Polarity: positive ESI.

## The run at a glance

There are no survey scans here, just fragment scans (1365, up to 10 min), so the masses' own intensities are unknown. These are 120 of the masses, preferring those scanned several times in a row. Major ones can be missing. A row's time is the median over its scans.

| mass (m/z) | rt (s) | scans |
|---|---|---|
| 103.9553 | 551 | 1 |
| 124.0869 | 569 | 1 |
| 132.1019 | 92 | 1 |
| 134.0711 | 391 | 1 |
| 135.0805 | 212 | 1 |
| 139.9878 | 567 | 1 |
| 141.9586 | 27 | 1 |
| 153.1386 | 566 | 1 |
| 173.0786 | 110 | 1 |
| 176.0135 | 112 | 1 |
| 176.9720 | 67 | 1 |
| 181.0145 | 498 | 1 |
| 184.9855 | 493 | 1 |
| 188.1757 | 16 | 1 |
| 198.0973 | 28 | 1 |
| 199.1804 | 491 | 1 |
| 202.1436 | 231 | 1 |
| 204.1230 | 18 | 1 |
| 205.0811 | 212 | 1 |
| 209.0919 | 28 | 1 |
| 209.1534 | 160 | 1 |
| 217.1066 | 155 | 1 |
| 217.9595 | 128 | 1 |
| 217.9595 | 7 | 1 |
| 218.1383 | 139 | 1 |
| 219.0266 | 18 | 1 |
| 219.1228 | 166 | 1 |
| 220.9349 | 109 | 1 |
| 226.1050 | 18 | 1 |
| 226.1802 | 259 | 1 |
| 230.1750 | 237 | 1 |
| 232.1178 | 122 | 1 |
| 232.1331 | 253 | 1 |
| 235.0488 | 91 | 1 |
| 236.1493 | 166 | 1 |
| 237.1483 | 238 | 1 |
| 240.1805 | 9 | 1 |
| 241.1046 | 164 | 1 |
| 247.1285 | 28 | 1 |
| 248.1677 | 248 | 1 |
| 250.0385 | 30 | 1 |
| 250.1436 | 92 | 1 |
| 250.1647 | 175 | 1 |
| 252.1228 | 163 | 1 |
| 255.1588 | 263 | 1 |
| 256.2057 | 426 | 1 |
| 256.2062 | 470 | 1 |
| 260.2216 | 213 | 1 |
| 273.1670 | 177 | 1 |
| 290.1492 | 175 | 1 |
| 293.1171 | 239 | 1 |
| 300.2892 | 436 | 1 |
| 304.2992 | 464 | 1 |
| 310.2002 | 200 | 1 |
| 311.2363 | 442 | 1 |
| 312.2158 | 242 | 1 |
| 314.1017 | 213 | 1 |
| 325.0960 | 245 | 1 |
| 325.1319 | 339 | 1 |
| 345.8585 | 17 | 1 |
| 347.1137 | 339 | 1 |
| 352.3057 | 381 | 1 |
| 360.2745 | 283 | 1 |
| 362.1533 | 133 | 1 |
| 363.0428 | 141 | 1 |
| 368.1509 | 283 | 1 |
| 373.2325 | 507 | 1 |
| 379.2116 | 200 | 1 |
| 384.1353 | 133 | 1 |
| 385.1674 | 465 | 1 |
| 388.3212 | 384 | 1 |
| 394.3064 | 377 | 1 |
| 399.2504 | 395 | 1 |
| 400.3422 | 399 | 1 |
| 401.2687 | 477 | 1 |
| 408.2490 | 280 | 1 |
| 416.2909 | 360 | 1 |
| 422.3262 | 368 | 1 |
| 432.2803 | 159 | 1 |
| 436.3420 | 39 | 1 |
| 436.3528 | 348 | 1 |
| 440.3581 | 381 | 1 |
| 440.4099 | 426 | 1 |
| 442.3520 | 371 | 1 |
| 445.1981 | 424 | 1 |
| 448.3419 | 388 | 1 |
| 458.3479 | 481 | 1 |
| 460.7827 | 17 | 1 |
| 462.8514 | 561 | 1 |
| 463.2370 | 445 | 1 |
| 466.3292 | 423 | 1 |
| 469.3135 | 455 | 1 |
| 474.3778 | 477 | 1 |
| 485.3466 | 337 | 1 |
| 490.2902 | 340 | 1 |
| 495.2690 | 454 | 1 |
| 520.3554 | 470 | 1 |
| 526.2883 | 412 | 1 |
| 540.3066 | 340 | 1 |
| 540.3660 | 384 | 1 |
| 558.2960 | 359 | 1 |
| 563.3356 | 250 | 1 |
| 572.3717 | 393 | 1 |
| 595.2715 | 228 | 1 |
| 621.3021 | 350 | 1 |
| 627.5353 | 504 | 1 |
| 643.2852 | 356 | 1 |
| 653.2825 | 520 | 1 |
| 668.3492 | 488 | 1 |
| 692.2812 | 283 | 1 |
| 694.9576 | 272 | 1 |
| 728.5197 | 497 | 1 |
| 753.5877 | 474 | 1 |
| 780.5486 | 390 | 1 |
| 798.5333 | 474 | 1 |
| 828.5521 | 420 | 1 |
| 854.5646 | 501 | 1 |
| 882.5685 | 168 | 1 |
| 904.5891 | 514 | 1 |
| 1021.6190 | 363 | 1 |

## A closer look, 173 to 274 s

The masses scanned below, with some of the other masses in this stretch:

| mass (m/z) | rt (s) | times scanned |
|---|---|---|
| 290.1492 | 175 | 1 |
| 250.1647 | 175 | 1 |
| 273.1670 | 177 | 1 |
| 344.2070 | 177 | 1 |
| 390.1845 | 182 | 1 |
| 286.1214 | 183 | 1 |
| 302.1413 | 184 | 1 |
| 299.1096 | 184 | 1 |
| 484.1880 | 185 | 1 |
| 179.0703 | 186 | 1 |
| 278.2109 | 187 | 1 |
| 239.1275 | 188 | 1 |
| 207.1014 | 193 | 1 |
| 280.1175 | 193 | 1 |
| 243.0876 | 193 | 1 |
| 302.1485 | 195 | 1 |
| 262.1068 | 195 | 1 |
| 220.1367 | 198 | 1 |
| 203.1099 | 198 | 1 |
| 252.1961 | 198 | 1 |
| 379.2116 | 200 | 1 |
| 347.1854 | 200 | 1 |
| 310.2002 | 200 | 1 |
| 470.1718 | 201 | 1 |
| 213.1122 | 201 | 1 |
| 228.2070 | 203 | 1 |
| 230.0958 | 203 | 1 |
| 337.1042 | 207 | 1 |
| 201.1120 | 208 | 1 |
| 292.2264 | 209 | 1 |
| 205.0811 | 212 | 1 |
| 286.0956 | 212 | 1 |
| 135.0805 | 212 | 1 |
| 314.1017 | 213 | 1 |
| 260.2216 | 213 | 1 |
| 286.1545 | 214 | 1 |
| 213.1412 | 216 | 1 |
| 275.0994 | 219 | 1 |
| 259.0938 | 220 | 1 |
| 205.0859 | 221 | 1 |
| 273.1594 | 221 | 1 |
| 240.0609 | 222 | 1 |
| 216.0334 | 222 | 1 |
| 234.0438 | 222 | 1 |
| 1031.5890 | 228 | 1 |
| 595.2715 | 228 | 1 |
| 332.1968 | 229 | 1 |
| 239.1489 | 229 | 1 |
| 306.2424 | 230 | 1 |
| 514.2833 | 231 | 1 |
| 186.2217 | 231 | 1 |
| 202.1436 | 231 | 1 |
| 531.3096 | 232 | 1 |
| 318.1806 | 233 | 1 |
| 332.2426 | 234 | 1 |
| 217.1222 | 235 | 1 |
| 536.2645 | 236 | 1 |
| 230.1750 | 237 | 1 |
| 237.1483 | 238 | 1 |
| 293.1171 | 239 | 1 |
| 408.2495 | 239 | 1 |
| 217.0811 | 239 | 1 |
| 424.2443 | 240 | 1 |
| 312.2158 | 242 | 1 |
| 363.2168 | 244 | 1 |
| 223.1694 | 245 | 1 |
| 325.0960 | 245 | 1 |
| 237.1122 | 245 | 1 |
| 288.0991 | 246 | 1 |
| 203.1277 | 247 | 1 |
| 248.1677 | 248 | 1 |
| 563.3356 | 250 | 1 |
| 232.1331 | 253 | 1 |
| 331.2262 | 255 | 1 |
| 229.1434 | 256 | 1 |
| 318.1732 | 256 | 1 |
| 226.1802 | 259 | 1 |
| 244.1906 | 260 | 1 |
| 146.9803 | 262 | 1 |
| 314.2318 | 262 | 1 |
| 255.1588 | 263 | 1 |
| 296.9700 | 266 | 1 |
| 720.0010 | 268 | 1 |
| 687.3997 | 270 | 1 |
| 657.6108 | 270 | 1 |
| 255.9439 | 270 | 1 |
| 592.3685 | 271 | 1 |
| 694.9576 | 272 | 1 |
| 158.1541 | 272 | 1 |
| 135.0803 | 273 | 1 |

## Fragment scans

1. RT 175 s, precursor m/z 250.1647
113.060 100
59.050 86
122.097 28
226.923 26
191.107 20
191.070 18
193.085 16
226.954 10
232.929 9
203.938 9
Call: Composition C11H24NO5+; not identified further. (p = 0.93)

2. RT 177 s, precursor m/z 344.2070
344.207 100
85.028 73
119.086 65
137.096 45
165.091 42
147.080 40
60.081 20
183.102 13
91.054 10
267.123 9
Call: Lipid: CAR 10:2;O2 (C17H29NO6, [M+H]+).

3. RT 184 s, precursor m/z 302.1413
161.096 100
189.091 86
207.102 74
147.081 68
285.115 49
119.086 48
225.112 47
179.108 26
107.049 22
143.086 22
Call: Likely formula C14H20O4S ([M+NH4]+, ion C14H24NO4S+). (p = 0.91)

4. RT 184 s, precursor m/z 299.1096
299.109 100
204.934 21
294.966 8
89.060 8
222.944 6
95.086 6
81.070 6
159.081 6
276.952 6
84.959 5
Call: Small ions: 95.086 C7H11+, 89.060 C4H9O2+, 81.070 C6H9+.

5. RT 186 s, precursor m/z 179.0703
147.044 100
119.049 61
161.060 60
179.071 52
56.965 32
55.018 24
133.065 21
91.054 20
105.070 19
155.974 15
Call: Likely formula C10H10O3 ([M+H]+, ion C10H11O3+). (p = 0.94).
Ranked candidates for C10H10O3 [M+H]+:
- 18% Coniferyl aldehyde, COc1cc(C=CC=O)ccc1O
- 5% 3-(3-hydroxy-4-methoxyphenyl)prop-2-enal, COc1ccc(C=CC=O)cc1O
- 5% Methyl 4-hydroxycinnamate, COC(=O)C=Cc1ccc(O)cc1
- 72% not listed

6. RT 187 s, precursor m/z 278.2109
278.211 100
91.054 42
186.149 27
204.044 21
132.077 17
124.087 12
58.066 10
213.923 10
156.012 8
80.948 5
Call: Small ions: 91.054 C7H7+, 58.066 C3H8N+.

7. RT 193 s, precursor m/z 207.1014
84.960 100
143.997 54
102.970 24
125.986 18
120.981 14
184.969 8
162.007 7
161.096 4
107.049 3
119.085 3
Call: Likely calcium adduct ion: CaC6H19N2O3+. (p = 0.75)

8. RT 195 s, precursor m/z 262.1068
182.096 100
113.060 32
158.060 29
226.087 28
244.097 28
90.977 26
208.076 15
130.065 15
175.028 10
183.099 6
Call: Likely formula C14H15NO4 ([M+H]+, ion C14H16NO4+). (p = 0.82)

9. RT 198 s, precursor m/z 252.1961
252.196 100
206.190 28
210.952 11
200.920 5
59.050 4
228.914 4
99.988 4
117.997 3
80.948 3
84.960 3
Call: Precursor loses CH2O2 to 206.190. Fragment formulas: 206.190 C14H24N+, 59.050 C3H7O+. Composition C15H26NO2+; not identified further.

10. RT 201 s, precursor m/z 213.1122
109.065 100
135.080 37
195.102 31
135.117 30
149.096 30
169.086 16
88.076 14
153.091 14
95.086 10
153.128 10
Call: Assigned product ions: 195.102 C11H15O3+, 135.080 C9H11O+, 109.065 C7H9O+. Composition C11H17O4+; not identified further. (p = 1.00)

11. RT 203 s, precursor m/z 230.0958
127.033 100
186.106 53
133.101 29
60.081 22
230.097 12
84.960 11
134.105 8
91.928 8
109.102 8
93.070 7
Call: Composition C9H16N3O2S+; not identified further. (p = 1.00) Class: Carboxylic acids and derivatives.

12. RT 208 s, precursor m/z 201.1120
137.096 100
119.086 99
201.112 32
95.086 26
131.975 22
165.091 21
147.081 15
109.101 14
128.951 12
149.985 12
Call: Assigned ions: 137.096 C9H13O+, 119.086 C9H11+, 95.086 C7H11+. Composition C10H17O4+; not identified further. (p = 1.00)

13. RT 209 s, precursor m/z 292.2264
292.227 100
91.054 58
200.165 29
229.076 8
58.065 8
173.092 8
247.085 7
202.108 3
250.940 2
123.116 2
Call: Small ions: 91.054 C7H7+, 58.065 C3H8N+. Ranked ion formulas (unconfirmed): C18H30NO2+, score 0.63. The first would be C18H29NO2 as [M+H]+.

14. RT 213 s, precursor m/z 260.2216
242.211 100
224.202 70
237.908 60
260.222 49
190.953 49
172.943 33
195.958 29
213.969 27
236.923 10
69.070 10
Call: Precursor loses H2O to 242.211, 2 H2O to 224.202. Composition C14H30NO3+; not identified further.

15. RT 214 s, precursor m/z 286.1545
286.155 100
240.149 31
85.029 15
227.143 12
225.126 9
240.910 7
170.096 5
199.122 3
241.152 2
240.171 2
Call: Peaks explained: 240.149 C15H18N3+, 199.122 C13H15N2+, 170.096 C12H12N+, 85.029 C4H5O2+. Likely formula C16H19N3O2 ([M+H]+, ion C16H20N3O2+). (p = 0.76)

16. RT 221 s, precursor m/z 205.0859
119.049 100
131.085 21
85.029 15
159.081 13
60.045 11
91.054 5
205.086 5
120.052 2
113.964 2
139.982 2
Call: Composition C12H13O3+; not identified further. (p = 1.00)

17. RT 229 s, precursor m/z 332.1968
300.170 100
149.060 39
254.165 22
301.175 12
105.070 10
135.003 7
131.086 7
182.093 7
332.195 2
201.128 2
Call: Formula C18H25N3O3 ([M+H]+), rings plus double bonds: 8. No structure assigned.

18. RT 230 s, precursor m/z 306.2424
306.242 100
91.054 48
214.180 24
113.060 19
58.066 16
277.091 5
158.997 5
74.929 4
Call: Composition C19H32NO2+; not identified further. (p = 1.00) Class: Benzene and substituted derivatives.

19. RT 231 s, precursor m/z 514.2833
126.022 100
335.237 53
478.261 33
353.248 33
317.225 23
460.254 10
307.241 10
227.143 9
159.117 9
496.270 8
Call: Precursor loses 2 H2O to 478.261. Tentatively 7-oxo-taurodeoxycholate, CC(CCC(=O)NCCS(=O)(=O)O)C1CCC2C3C(=O)CC4CC(O)CCC4(C)C3CC(O)C12C (C26H43NO7S, [M+H]+). (p = 0.51). Class: Steroids and steroid derivatives.
Ranked candidates for C26H43NO7S [M+H]+:
- 51% 7-oxo-taurodeoxycholate, CC(CCC(=O)NCCS(=O)(=O)O)C1CCC2C3C(=O)CC4CC(O)CCC4(C)C3CC(O)C12C
- 49% not listed

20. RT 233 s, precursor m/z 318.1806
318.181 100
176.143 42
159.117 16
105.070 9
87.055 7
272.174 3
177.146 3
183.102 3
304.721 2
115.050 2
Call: Best formula C17H23N3O3 as [M+H]+; not identified further.

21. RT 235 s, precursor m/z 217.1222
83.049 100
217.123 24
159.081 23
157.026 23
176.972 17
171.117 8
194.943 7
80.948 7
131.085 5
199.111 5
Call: Composition C14H17O2+; not identified further. (p = 0.99)

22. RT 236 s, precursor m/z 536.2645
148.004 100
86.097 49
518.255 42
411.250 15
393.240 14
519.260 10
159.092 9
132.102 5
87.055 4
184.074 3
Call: Elutes with scan 19, and together they fit one molecule, C26H43NO7S, as [M+H]+ there and [M+Na]+ here. So this ion is probably C26H43NNaO7S+.

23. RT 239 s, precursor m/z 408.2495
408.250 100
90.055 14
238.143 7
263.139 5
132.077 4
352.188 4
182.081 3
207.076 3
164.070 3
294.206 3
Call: Ion C21H34N3O5+; neutral C21H33N3O5, RDBE 7; structure open.

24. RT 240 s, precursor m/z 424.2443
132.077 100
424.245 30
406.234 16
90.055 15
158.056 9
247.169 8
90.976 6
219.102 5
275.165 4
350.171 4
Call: Fragment formulas: 406.234 C21H32N3O5+, 132.077 C4H10N3O2+. Tentative composition C21H34N3O6+. (p = 0.74) Class: Carboxylic acids and derivatives.

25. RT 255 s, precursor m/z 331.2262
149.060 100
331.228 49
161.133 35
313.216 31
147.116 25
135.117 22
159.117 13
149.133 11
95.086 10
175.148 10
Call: Composition C21H31O3+; not identified further. (p = 0.99)

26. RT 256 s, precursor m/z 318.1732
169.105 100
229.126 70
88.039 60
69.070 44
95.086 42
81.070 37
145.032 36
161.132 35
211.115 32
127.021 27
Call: Peaks explained: 229.126 C12H21O2S+, 169.105 C10H17S+, 88.039 C3H6NO2+. Composition C15H28NO4S+; not identified further. (p = 0.98) Class: Carboxylic acids and derivatives.

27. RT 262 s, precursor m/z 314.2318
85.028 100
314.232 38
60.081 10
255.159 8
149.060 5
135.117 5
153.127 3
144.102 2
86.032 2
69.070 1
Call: Lipid CAR 10:1 (C17H32NO4, [M]+), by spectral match. The chain is known only by its carbons and double bonds.

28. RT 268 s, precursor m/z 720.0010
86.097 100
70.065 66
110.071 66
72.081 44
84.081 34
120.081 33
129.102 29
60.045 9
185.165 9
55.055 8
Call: Small ions: 110.071 C5H8N3+, 86.097 C5H12N+, 84.081 C5H10N+, 72.081 C4H10N+, 70.065 C4H8N+.

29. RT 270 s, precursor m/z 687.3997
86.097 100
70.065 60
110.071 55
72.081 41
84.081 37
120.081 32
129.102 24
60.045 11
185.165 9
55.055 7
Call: Small ions: 110.071 C5H8N3+, 86.097 C5H12N+, 84.081 C5H10N+, 72.081 C4H10N+, 70.065 C4H8N+.

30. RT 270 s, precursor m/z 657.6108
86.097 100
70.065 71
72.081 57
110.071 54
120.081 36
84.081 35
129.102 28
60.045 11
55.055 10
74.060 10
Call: Small ions: 120.081 C8H10N+, 110.071 C5H8N3+, 86.097 C5H12N+, 72.081 C4H10N+, 70.065 C4H8N+.

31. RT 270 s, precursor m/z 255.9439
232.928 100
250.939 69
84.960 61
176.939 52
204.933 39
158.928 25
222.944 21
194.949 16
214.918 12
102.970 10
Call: Reads as inorganic or metal-containing ion. (p = 0.80)

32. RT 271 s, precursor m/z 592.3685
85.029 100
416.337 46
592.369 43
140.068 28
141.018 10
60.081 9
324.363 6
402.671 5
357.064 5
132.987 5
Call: Precursor loses C6H8O6 to 416.337. Likely formula C29H53NO11 ([M+H]+, ion C29H54NO11+). (p = 0.78). Class: Fatty Acyls. A better scan would help confirm this.
Ranked candidates for C29H53NO11 [M+H]+:
- 12% C[N+](C)(C)CC(CC(=O)[O-])OC(=O)CCCCCCCCCCCCCCCOC1OC(C(=O)O)C(O)C(O)C1O (in silico)
- 88% not listed

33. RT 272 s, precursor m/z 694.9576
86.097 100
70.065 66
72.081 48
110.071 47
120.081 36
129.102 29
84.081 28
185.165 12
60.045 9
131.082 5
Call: Small ions: 120.081 C8H10N+, 110.071 C5H8N3+, 86.097 C5H12N+, 72.081 C4H10N+, 70.065 C4H8N+.

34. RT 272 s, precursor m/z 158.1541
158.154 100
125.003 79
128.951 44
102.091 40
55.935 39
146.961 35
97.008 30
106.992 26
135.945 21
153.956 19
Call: Precursor loses C4H8 to 102.091. Likely formula C9H19NO ([M+H]+, ion C9H20NO+). Some main peaks are unassigned, so the spectrum may be mixed.

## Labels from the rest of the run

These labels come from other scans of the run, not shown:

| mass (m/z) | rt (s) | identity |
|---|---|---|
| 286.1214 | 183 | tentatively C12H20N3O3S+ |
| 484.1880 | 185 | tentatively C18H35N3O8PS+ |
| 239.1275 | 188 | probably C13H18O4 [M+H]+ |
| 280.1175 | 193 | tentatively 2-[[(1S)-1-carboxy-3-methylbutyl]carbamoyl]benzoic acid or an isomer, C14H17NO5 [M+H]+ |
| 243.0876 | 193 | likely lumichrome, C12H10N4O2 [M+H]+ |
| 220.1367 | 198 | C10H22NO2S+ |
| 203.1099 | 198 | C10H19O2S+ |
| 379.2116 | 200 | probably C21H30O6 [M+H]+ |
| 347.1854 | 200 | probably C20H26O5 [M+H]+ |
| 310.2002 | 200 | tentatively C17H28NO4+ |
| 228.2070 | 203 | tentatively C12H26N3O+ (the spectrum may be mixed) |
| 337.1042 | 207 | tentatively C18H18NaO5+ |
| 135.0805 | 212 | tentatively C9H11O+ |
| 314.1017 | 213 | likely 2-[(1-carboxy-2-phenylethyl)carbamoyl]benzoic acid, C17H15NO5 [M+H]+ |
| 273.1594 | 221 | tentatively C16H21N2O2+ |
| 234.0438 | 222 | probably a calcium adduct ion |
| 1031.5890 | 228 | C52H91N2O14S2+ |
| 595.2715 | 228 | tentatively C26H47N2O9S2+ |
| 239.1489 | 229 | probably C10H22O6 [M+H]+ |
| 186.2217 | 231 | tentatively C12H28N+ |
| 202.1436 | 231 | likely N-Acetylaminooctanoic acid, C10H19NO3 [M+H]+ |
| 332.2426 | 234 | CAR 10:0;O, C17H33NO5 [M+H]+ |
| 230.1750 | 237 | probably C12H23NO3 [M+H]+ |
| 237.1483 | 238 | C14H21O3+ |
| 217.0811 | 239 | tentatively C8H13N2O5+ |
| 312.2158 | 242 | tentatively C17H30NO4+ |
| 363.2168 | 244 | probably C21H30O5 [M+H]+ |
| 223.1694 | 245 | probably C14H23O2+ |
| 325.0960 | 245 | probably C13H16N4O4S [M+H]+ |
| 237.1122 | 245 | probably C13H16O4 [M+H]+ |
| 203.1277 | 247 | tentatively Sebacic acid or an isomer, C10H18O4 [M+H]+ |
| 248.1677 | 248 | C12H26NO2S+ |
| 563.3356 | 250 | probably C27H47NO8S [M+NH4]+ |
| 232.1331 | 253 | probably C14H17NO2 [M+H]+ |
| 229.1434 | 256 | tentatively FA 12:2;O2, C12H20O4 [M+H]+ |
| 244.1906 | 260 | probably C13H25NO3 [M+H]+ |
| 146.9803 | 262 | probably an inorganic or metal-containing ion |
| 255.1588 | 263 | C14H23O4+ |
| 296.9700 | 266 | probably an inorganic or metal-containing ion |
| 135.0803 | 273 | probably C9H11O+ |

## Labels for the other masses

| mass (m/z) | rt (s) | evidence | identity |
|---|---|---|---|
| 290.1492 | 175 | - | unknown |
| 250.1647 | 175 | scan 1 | C11H24NO5+ |
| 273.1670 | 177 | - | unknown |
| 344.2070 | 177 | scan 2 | CAR 10:2;O2, C17H29NO6 [M+H]+ |
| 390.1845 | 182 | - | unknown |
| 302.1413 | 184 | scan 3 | probably C14H20O4S [M+NH4]+ |
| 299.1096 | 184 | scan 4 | unknown |
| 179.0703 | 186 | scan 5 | probably C10H10O3 [M+H]+ |
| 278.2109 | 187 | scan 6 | unknown |
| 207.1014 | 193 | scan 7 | probably a calcium adduct ion |
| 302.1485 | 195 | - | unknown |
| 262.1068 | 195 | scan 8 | probably C14H15NO4 [M+H]+ |
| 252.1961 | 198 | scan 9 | probably C15H26NO2+ |
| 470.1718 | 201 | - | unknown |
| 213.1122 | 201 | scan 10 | C11H17O4+ |
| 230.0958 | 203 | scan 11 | C9H16N3O2S+ |
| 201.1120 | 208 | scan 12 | C10H17O4+ |
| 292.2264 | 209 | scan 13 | unknown |
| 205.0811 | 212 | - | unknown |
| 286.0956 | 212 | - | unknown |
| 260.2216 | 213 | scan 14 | probably C14H30NO3+ |
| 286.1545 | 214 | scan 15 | probably C16H19N3O2 [M+H]+ |
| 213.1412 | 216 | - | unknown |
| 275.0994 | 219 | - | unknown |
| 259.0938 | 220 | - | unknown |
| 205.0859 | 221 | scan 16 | C12H13O3+ |
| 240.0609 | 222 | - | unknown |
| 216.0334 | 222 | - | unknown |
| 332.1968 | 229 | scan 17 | probably C18H25N3O3 [M+H]+ |
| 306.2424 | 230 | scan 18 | C19H32NO2+ |
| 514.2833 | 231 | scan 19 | tentatively 7-oxo-taurodeoxycholate, C26H43NO7S [M+H]+ |
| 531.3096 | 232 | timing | probably [M+NH4]+ of the molecule that gives 514.2833 (tentatively 7-oxo-taurodeoxycholate) |
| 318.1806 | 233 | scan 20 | probably C17H23N3O3 [M+H]+ |
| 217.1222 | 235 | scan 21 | C14H17O2+ |
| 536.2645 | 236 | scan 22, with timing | probably [M+Na]+ of the molecule that gives 514.2833 (tentatively 7-oxo-taurodeoxycholate) |
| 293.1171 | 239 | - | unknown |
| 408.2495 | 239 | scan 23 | C21H34N3O5+ |
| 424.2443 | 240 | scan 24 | tentatively C21H34N3O6+ |
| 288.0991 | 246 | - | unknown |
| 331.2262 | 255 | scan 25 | C21H31O3+ |
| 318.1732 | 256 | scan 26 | C15H28NO4S+ |
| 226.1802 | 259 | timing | probably [M+H-H2O]+ of the molecule that gives 244.1906 (C13H25NO3) |
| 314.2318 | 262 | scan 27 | putatively CAR 10:1, C17H32NO4 [M]+ |
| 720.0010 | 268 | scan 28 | unknown |
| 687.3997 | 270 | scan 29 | unknown |
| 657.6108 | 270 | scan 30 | unknown |
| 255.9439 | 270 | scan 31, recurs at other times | probably an inorganic or metal-containing ion (perhaps background, or a peak's tail) |
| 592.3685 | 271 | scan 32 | probably C29H53NO11 [M+H]+ |
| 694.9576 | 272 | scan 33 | unknown |
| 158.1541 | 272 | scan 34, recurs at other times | probably C9H19NO [M+H]+ (the spectrum may be mixed) (perhaps background, or a peak's tail) |

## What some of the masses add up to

- At 231 s, 3 masses probably come from one molecule, tentatively 7-oxo-taurodeoxycholate (C26H43NO7S): 514.2833 [M+H]+, 536.2645 [M+Na]+ and 531.3096 [M+NH4]+.
- At 260 s, 2 masses probably come from one molecule, C13H25NO3: 244.1906 [M+H]+ and 226.1802 [M+H-H2O]+.